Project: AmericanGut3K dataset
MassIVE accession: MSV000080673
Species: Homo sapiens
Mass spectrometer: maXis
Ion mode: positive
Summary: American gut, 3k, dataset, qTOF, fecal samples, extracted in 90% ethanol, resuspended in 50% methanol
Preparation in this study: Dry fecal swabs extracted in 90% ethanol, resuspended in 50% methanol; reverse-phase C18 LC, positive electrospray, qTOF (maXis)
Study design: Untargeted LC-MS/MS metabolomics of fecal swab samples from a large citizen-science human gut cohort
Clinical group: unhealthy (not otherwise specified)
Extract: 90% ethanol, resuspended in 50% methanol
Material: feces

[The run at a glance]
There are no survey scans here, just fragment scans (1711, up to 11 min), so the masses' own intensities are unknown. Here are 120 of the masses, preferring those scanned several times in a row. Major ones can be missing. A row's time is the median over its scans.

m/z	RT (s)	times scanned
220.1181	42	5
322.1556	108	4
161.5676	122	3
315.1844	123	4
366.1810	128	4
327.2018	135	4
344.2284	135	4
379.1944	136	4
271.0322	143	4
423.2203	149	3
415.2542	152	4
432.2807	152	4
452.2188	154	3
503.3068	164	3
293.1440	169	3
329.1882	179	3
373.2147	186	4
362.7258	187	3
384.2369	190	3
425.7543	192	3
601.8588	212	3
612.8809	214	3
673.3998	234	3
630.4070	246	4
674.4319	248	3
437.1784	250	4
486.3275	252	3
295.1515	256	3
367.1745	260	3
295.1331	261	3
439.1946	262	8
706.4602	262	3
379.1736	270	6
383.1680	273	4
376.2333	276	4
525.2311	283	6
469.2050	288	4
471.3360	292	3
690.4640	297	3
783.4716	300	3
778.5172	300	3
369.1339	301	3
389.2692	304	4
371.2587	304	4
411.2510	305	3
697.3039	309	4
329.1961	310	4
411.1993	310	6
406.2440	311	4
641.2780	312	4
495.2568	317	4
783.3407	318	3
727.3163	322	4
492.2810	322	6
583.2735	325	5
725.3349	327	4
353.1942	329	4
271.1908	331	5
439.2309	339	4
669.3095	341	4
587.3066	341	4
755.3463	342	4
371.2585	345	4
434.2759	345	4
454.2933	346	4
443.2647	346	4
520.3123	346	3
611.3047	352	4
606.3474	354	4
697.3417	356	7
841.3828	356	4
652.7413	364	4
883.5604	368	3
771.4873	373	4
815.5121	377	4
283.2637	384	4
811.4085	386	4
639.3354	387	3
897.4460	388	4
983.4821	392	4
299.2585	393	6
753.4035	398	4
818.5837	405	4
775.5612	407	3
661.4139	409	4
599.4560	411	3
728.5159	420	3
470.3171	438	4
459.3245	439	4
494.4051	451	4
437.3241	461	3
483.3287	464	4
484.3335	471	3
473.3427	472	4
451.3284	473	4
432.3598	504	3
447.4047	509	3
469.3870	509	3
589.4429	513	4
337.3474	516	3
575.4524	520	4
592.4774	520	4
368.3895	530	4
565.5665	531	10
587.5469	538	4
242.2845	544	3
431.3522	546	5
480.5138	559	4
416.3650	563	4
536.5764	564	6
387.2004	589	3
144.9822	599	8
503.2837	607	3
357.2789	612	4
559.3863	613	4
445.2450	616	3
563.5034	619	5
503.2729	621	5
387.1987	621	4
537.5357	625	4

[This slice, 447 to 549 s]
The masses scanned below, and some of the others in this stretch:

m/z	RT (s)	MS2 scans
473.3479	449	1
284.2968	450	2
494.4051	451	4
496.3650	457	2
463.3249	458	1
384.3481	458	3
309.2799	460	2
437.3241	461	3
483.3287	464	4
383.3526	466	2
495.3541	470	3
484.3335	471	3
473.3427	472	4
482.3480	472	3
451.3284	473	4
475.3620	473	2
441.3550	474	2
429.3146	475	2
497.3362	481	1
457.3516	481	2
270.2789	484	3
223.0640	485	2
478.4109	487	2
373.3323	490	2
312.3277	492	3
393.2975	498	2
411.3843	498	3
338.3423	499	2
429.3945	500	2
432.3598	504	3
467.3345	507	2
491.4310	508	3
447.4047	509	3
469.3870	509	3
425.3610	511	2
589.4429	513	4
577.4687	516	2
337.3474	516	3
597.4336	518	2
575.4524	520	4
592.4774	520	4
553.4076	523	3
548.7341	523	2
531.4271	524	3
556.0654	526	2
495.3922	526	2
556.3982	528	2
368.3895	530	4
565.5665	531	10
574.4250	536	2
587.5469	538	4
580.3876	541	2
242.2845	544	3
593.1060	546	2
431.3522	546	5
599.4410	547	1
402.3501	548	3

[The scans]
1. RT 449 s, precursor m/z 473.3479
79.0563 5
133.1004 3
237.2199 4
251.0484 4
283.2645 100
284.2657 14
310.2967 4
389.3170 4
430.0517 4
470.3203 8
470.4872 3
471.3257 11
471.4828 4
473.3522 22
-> Best ion formula, uncertain: C26H49O7+. This scan alone may not settle the call.

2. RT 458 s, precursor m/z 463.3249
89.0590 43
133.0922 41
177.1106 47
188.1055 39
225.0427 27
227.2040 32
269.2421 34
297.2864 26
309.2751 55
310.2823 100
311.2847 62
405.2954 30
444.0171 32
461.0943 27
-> Low-mass fragments fit 89.0590 C4H9O2+.

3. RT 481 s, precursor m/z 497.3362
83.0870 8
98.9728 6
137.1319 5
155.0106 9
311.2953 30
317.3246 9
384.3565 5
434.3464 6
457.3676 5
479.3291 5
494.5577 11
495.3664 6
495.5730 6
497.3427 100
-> Low-mass fragments fit 137.1319 C10H17+.

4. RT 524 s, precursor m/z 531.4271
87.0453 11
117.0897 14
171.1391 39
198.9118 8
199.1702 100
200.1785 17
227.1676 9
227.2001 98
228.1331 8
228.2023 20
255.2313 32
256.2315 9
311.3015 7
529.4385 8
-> Composition C30H59O7+; not identified further. This scan alone may not settle the call.

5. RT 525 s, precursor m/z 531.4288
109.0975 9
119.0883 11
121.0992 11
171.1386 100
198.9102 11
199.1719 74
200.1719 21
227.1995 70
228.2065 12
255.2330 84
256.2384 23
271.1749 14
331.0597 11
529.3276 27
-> Best ion formula, uncertain: C30H59O7+. This scan alone may not settle the call.
Structure candidates for C30H58O7 [M+H]+, most likely first: CCCCCCCCC(=O)OCC(C)OCC(C)OCC(C)OCC(C)OC(=O)CCCCCCCC: 15%; CC(C)CCCCCC(=O)OCC(C)OCC(C)OCC(C)OCC(C)OC(=O)CCCCCC(C)C: 13%; not listed: 72%

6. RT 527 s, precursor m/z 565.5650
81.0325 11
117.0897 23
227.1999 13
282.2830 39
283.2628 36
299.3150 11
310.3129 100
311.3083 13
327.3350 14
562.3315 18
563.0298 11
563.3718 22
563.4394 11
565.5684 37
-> Best ion formula, uncertain: C36H73N2O2+. This scan alone may not settle the call.

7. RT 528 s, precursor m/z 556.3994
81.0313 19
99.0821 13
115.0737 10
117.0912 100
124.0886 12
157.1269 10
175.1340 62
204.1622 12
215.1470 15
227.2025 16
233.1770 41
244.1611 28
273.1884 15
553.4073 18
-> Best ion formula, uncertain: C34H54NO5+. This scan alone may not settle the call.

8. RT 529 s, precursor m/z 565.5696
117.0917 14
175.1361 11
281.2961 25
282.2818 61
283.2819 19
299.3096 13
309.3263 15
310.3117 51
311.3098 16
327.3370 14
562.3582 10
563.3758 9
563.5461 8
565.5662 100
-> Best ion formula, uncertain: C36H73N2O2+. This scan alone may not settle the call.

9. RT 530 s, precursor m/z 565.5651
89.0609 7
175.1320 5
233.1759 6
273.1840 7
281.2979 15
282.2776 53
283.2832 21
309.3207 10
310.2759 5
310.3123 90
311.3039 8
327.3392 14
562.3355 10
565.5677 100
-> Composition C36H73N2O2+; not identified further. This scan alone may not settle the call.

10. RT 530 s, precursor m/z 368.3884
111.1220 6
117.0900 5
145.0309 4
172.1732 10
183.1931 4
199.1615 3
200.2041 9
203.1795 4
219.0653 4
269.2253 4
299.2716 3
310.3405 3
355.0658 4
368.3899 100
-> Best ion formula, uncertain: C24H50NO+. This scan alone may not settle the call.

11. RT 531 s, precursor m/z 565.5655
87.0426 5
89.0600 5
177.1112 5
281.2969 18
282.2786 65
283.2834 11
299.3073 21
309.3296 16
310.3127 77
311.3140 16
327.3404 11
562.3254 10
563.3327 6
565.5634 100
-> Composition C36H73N2O2+; not identified further. This scan alone may not settle the call.

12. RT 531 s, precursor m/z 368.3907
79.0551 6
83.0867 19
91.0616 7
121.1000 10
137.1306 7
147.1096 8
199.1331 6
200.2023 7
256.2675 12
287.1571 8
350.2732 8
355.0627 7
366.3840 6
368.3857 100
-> Best ion formula, uncertain: C24H50NO+. This scan alone may not settle the call.

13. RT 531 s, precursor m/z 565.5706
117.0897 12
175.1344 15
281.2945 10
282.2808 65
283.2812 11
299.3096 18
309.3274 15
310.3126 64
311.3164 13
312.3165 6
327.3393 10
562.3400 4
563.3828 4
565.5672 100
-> Best ion formula, uncertain: C36H73N2O2+. This scan alone may not settle the call.

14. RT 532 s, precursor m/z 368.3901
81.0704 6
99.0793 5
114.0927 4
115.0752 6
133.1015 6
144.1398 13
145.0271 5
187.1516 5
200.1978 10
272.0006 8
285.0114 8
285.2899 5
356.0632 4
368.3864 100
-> Best ion formula, uncertain: C24H50NO+. This scan alone may not settle the call.

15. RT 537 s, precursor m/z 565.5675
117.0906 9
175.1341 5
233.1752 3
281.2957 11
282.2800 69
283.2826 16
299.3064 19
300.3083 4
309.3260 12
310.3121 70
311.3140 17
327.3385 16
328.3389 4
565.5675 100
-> Composition C36H73N2O2+; not identified further. Likely class: Fatty Acyls. This scan alone may not settle the call.

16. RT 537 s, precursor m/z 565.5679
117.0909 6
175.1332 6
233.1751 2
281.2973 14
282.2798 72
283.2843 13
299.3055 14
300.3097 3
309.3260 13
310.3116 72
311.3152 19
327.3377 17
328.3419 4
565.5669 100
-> Likely N-[2-(hexadecanoylamino)ethyl]octadecanamide, CCCCCCCCCCCCCCCCCC(=O)NCCNC(=O)CCCCCCCCCCCCCCC or a close isomer (C36H72N2O2, [M+H]+). Likely class: Fatty Acyls.

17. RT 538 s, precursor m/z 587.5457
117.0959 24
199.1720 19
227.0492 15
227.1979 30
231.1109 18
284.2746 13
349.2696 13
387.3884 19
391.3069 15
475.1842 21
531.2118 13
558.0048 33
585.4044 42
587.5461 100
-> Best ion formula, uncertain: C36H72N2NaO2+. Another ion of the same compound would help confirm this.

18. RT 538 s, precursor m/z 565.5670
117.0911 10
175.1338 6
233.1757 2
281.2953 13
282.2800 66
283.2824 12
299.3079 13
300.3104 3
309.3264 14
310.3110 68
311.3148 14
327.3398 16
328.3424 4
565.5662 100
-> Likely N-[2-(hexadecanoylamino)ethyl]octadecanamide, CCCCCCCCCCCCCCCCCC(=O)NCCNC(=O)CCCCCCCCCCCCCCC or a close isomer (C36H72N2O2, [M+H]+). Likely class: Fatty Acyls.

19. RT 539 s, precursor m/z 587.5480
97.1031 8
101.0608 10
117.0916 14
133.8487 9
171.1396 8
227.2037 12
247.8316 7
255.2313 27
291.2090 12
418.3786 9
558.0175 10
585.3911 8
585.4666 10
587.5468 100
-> Best ion formula, uncertain: C36H72N2NaO2+. Another ion of the same compound would help confirm this.

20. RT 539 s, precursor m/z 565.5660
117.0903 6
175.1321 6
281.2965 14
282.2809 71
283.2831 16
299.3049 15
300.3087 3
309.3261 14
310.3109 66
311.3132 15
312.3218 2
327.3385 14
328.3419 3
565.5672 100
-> Composition C36H73N2O2+; not identified further. This scan alone may not settle the call.

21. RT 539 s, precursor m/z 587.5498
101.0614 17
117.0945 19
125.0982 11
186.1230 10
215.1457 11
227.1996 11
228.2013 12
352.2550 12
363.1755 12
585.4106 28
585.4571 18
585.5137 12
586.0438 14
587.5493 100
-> Best ion formula, uncertain: C36H72N2NaO2+. Another ion of the same compound would help confirm this.

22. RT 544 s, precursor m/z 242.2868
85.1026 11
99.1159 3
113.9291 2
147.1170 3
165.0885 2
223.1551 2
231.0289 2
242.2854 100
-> No confident match or formula.

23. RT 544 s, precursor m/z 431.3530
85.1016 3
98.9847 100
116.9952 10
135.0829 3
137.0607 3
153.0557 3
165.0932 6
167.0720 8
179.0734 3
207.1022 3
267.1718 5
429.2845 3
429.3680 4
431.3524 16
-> Best ion formula, uncertain: C28H47O3+. This scan alone may not settle the call. Much of the strong signal is not assigned to this ion.

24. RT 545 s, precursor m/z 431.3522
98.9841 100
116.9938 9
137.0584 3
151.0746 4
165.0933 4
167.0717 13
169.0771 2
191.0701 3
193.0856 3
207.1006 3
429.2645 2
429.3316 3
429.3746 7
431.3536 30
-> Best ion formula, uncertain: C28H47O3+. This scan alone may not settle the call. Much of the strong signal is not assigned to this ion.

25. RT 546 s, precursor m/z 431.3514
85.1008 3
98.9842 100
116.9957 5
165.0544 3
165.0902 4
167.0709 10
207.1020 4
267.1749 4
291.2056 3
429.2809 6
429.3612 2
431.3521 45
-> Best ion formula, uncertain: C28H47O3+. This scan alone may not settle the call. Much of the strong signal is not assigned to this ion.

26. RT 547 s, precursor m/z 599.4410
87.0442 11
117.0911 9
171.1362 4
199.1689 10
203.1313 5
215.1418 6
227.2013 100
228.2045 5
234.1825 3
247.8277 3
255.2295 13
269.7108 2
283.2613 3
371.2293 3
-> Low-mass fragments fit 117.0911 C6H13O2+, 87.0442 C4H7O2+.

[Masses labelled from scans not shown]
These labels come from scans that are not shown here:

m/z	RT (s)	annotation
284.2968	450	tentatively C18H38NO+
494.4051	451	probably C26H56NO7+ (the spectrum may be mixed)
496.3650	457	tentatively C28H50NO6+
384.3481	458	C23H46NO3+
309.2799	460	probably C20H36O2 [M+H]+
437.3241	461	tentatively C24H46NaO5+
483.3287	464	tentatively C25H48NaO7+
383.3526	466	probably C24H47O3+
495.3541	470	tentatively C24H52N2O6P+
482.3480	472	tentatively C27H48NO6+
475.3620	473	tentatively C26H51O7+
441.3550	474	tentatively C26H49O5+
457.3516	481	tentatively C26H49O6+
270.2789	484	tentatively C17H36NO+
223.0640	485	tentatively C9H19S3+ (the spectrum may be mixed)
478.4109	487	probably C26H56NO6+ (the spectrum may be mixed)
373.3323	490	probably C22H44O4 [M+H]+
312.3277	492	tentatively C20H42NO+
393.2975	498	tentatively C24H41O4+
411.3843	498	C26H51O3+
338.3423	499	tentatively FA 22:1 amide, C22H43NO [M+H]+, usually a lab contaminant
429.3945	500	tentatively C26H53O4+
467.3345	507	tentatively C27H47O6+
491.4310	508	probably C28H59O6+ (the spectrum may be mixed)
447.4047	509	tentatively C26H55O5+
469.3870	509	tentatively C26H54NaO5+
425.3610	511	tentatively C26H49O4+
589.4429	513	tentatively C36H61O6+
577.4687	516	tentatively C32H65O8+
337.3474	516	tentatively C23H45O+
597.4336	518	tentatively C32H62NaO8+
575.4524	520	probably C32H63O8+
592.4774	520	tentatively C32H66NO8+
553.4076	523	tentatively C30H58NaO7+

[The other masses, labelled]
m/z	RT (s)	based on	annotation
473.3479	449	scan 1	tentatively C26H49O7+
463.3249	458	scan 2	unknown
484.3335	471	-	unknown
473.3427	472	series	probably an ethoxylated polymer, in a series 44.026 Da apart in neutral mass
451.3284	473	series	probably an ethoxylated polymer, in a series 44.026 Da apart in neutral mass
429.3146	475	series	probably an ethoxylated polymer, in a series 44.026 Da apart in neutral mass
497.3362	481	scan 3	unknown
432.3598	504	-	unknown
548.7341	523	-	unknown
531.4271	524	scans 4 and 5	probably C30H59O7+
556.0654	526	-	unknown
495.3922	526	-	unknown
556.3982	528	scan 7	tentatively C34H54NO5+
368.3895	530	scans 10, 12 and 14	tentatively C24H50NO+
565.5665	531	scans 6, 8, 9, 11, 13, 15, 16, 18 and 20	likely N-[2-(hexadecanoylamino)ethyl]octadecanamide or an isomer, C36H72N2O2 [M+H]+, usually a lab contaminant
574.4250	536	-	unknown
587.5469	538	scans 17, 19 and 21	tentatively C36H72N2NaO2+
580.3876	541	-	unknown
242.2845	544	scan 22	unknown
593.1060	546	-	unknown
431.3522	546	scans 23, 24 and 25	tentatively C28H47O3+ (the spectrum may be mixed)
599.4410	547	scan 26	unknown
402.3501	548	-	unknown